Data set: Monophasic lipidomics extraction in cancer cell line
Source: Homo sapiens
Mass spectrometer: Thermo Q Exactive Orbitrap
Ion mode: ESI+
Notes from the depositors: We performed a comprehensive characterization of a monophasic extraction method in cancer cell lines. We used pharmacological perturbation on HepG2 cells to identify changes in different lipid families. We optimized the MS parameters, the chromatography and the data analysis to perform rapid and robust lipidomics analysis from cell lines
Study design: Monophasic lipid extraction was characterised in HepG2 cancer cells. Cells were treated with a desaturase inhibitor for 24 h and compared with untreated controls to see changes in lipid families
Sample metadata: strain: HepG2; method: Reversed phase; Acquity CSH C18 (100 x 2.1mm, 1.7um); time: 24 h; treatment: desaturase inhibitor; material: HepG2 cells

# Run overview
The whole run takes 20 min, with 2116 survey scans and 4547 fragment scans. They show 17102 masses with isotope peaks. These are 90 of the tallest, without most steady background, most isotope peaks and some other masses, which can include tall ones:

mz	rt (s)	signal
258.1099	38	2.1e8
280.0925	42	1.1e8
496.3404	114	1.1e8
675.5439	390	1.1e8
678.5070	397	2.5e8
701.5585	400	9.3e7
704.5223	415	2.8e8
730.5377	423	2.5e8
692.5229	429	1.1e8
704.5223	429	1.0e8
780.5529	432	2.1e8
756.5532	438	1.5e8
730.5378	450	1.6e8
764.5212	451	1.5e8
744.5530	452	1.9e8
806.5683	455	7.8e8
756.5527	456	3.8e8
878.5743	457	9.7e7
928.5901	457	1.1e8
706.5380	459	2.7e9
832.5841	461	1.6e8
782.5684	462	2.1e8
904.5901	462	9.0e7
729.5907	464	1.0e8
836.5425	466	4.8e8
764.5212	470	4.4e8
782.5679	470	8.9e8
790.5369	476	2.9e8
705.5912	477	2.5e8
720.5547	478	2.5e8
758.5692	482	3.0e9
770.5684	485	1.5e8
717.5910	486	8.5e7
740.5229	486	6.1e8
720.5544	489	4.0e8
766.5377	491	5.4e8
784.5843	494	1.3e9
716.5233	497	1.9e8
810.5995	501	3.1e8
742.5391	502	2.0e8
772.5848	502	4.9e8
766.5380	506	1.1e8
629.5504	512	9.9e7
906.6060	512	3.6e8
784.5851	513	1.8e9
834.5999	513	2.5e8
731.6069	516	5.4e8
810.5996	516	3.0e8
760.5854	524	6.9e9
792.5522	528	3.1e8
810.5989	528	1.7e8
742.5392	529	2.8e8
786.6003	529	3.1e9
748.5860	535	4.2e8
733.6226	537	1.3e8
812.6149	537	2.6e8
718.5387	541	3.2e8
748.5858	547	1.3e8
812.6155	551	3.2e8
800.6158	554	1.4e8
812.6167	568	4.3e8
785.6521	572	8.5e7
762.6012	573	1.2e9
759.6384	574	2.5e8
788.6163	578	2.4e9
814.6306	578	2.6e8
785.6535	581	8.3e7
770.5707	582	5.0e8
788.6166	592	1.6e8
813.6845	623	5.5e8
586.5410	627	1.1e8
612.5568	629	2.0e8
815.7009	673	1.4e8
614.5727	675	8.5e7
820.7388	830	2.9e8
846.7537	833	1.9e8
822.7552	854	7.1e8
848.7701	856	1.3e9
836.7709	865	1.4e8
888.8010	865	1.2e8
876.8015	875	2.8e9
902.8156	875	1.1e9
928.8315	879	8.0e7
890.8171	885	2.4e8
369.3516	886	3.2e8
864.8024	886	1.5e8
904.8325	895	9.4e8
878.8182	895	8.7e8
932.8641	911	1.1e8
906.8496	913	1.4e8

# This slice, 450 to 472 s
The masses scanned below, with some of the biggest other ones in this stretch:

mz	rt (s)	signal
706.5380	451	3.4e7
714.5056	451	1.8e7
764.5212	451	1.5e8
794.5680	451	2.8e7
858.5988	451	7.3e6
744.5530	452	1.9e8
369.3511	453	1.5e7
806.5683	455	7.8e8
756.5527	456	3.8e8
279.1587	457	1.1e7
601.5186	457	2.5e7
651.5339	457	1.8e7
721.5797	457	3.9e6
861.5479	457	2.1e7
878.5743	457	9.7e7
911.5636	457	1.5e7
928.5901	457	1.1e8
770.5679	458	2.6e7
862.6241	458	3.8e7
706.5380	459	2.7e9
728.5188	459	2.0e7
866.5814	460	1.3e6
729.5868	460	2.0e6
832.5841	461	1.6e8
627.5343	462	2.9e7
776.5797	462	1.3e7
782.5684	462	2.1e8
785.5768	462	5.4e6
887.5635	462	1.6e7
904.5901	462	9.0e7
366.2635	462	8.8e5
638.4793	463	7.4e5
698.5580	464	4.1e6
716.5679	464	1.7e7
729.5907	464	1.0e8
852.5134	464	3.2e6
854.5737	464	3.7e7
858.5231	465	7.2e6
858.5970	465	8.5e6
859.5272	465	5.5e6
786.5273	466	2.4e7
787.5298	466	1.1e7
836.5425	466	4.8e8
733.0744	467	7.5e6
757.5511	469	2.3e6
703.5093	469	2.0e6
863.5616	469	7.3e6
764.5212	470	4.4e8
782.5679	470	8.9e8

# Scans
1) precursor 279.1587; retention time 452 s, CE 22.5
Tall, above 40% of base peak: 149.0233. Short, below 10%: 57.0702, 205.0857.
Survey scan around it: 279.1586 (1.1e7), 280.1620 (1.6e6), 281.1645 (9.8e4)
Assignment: Ion C16H23O4+, likely [M+H]+ of C16H22O4; structure open. (p = 0.77). Likely class: Benzene and substituted derivatives.
Assigned peaks:
  149.0233: C8H5O3+ loss of C8H18O
Possible structures for C16H22O4 [M+H]+ (probability):
  0.44 Dibutyl phthalate, CCCCOC(=O)c1ccccc1C(=O)OCCCC
  0.09 Diisobutyl phthalate, CC(C)COC(=O)c1ccccc1C(=O)OCC(C)C
  0.06 Butyl isobutyl phthalate, CCCCOC(=O)c1ccccc1C(=O)OCC(C)C
  0.05 Octyl hydrogen phthalate, CCCCCCCCOC(=O)c1ccccc1C(=O)O
  0.36 not listed

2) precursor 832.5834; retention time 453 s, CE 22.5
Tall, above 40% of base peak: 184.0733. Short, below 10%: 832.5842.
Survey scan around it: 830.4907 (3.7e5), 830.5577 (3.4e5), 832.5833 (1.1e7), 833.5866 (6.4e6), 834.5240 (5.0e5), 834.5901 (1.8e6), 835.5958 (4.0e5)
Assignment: Ion formula probably C48H83NO8P+. (p = 0.82).
Assigned peaks:
  832.5842: precursor
  184.0733: C5H15NO4P+

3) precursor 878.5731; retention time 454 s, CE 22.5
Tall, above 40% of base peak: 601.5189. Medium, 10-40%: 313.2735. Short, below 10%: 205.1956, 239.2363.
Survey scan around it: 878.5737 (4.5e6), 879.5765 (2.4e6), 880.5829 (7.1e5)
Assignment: Level 3: PI 36:3 | C45H81O13P | [M+NH4]+.
Assigned peaks:
  601.5189: C39H69O4+
  313.2735: C19H37O3+

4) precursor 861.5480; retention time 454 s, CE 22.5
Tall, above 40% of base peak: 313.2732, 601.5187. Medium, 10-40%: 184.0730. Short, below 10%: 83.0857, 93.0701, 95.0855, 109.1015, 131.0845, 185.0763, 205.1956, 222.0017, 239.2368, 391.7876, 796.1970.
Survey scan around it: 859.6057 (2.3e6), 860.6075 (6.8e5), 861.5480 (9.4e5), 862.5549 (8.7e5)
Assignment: Appears at about the same time as scan 3, and together they fit one molecule, C45H81O13P, as [M+NH4]+ there and [M+H]+ here. That would make the ion C45H82O13P+.
Assigned peaks:
  601.5187: C39H69O4+
  313.2732: C19H37O3+
  239.2368: C16H31O+
  205.1956: C15H25+
  109.1015: C8H13+
  93.0701: C7H9+

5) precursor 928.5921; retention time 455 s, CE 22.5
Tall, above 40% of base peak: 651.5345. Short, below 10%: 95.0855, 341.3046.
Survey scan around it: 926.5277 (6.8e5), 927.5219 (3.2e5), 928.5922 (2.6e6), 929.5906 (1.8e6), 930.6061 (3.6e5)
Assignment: [M+NH4]+ of PI 40:6, C49H83O13P (rule-based lipid annotation).
Assigned peaks:
  341.3046: C21H41O3+

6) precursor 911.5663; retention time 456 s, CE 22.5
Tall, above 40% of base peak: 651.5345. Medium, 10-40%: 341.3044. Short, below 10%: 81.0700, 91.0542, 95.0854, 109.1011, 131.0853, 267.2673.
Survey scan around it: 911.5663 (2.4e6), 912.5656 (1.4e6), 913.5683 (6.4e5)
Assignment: Elutes with scan 5, and the two masses fit one molecule, C49H83O13P, as [M+NH4]+ there and [M+H]+ here. Likely the lipid PI 40:6 (C49H83O13P, [M+H]+). (p = 0.85).
Assigned peaks:
  341.3044: C21H41O3+
  267.2673: C18H35O+
  131.0853: C10H11+
  109.1011: C8H13+
  95.0854: C7H11+
  91.0542: C7H7+
  81.0700: C6H9+

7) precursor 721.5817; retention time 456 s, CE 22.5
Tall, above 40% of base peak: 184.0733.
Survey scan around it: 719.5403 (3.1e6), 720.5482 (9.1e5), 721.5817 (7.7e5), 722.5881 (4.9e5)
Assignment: Ion C39H82N2O7P+, likely [M+H]+ of C39H81N2O7P; structure open. (p = 0.74).
Assigned peaks:
  184.0733: C5H15NO4P+

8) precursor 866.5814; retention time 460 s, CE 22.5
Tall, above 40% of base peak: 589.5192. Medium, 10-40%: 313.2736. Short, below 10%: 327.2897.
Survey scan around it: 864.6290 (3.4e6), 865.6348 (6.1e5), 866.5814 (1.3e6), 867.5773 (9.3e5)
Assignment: Ion C44H85NO13P+, likely [M+NH4]+ of C44H81O13P; structure open. A better scan would help confirm this. (p = 0.74).
Assigned peaks:
  589.5192: C38H69O4+
  313.2736: C19H37O3+

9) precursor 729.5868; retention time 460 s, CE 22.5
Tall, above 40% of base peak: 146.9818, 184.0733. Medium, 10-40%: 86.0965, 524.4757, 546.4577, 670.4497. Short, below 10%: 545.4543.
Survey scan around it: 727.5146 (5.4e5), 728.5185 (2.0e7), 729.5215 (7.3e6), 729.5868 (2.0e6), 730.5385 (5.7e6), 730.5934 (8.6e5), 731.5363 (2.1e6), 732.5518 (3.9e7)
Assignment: Likely the lipid SM 36:2;O2 (C41H81N2O6P, [M+H]+). A better scan would help confirm this. (p = 0.85) The spectrum may be mixed.
Assigned peaks:
  184.0733: C5H15NO4P+
  86.0965: C5H12N+

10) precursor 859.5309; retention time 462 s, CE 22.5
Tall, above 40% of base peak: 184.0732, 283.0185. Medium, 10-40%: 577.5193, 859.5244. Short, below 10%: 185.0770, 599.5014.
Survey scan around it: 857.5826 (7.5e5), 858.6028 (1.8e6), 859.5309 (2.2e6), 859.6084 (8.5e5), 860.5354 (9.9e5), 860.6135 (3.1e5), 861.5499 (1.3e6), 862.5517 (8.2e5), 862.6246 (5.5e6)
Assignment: Likely the lipid PS 40:6 (C46H78NO10P, [M+Na]+). The selected precursor is its M+1 isotope peak. (p = 0.88)

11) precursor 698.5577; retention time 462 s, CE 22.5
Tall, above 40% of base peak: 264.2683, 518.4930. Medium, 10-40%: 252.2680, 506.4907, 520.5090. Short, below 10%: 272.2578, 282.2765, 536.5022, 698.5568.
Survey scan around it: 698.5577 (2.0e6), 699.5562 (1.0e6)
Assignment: Level 3: HexCer 18:1;O2/16:1 | C40H75NO8 | [M+H]+.
Assigned peaks:
  698.5568: precursor
  536.5022: C34H66NO3+ loss of C6H10O5
  520.5090: C34H66NO2+ loss of C6H10O6
  518.4930: C34H64NO2+ loss of C6H12O6
  506.4907: C33H64NO2+ loss of C7H12O6
  272.2578: C16H34NO2+
  264.2683: C18H34N+
  252.2680: C17H34N+

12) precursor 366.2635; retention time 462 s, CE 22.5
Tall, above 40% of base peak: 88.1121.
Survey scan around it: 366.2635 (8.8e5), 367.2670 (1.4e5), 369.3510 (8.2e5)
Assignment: Ion formula probably C21H36NO4+. A better scan would help confirm this. (p = 0.88).
Assigned peaks:
  88.1121: C5H14N+

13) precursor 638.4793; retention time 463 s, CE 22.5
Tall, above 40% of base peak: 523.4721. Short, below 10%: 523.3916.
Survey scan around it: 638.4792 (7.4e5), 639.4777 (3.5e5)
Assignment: Ion formula probably C33H69NO8P+. A better scan would help confirm this.

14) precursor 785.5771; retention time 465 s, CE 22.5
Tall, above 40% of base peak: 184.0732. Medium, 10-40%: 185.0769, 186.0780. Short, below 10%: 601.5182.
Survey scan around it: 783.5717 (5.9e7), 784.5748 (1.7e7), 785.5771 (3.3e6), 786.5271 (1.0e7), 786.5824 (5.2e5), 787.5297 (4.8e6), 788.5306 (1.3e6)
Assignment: Ion formula probably C41H83N2NaO8P+. This ion alone may not settle the call. (p = 0.67)

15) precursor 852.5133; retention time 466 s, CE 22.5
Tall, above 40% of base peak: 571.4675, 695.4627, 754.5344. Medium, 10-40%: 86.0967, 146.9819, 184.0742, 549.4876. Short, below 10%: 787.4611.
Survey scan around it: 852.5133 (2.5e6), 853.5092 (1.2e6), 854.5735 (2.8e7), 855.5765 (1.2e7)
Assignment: Precursor loses H3PO4 to 754.5344. By mass alone: 86.0967 C5H12N+.

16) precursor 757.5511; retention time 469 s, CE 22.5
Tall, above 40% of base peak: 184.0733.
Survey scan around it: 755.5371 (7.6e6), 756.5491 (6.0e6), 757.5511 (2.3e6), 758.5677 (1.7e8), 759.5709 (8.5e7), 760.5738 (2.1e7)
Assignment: A weak lead: PE 36:4, C41H74NO8P, [M+NH4]+. This ion alone may not settle the call. (p = 0.53).
Assigned peaks:
  184.0733: C5H15NO4P+

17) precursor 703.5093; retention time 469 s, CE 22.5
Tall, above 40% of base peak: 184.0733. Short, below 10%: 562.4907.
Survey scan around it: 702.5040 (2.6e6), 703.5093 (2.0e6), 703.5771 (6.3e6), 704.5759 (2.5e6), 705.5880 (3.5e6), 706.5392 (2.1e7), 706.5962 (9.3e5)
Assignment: Ion formula C38H73NO8P+; adduct and structure open. (p = 0.98) Likely class: Glycerophospholipids. The selected precursor is its M+1 isotope peak. The spectrum may be mixed.

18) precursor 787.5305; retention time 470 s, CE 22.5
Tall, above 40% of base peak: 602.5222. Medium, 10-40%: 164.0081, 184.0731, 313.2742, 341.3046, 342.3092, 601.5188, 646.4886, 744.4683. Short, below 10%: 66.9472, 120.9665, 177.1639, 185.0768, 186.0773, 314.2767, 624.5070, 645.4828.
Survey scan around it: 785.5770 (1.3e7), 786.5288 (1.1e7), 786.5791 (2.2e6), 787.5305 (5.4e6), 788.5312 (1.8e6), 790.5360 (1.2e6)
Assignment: Ion formula C42H77NO10P+; adduct and structure open. The selected precursor is its M+1 isotope peak.

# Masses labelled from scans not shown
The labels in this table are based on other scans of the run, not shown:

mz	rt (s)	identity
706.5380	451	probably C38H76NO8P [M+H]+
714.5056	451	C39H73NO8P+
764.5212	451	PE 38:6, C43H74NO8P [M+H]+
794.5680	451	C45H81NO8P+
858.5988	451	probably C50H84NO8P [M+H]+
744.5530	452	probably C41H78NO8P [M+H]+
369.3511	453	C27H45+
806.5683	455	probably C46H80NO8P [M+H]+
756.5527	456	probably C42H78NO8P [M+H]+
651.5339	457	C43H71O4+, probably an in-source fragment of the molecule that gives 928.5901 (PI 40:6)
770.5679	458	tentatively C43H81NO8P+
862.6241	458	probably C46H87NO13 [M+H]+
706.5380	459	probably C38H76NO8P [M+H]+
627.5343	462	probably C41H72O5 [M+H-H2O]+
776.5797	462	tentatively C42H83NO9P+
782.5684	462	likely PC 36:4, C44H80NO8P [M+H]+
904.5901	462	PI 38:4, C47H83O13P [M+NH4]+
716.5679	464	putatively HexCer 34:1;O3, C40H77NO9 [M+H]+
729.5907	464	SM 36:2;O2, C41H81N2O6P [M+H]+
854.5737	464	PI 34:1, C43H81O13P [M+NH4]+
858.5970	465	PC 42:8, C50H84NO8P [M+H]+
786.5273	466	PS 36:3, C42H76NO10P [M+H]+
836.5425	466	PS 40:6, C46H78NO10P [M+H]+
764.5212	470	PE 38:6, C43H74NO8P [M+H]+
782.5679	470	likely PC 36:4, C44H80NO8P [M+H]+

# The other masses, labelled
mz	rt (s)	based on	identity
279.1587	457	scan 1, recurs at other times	probably C16H22O4 [M+H]+ (perhaps background, or a peak's tail)
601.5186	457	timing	probably an in-source fragment of the molecule that gives 878.5743 (PI 36:3)
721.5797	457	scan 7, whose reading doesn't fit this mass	unlabelled
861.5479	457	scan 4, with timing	probably [M+H]+ of the molecule that gives 878.5743 (PI 36:3)
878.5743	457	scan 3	PI 36:3, C45H81O13P [M+NH4]+
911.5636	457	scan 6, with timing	probably [M+H]+ of the molecule that gives 928.5901 (PI 40:6)
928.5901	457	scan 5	PI 40:6, C49H83O13P [M+NH4]+
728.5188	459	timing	probably [M+Na]+ of the molecule that gives 706.5380 (C38H76NO8P)
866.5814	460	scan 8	probably C44H81O13P [M+NH4]+
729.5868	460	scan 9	likely SM 36:2;O2, C41H81N2O6P [M+H]+ (the spectrum may be mixed)
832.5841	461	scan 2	tentatively C48H83NO8P+
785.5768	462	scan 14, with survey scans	probably an isotope peak of 782.5684, and not the ion that its scan alone suggests
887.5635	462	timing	probably [M+H]+ of the molecule that gives 904.5901 (PI 38:4)
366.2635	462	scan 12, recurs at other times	tentatively C21H36NO4+ (perhaps background, or a peak's tail)
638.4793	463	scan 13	tentatively C33H69NO8P+
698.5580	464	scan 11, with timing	HexCer 18:1;O2/16:1, C40H75NO8 [M+H]+, though it may just be [M+H-H2O]+ of the molecule that gives 716.5679 (putatively HexCer 34:1;O3)
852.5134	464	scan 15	unlabelled
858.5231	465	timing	probably [M+Na]+ of the molecule that gives 836.5425 (PS 40:6)
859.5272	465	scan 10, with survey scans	probably an isotope peak of 858.5231
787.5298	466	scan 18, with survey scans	probably an isotope peak of 786.5273
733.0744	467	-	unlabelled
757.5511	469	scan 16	tentatively PE 36:4, C41H74NO8P [M+NH4]+
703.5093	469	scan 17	perhaps an isotope peak of C38H73NO8P+
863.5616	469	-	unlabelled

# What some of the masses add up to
- At 457 s, 3 masses probably come from one molecule, PI 40:6 (C49H83O13P): 928.5901 [M+NH4]+, 911.5636 [M+H]+ and 651.5339 fragment.
- At 457 s, 3 masses probably come from one molecule, PI 36:3 (C45H81O13P): 878.5743 [M+NH4]+, 861.5479 [M+H]+ and 601.5186 fragment.
- At 459 s, 2 masses probably come from one molecule, C38H76NO8P: 706.5380 [M+H]+ and 728.5188 [M+Na]+.
- At 462 s, 2 masses probably come from one molecule, PI 38:4 (C47H83O13P): 904.5901 [M+NH4]+ and 887.5635 [M+H]+.
- At 466 s, 2 masses probably come from one molecule, PS 40:6 (C46H78NO10P): 836.5425 [M+H]+ and 858.5231 [M+Na]+.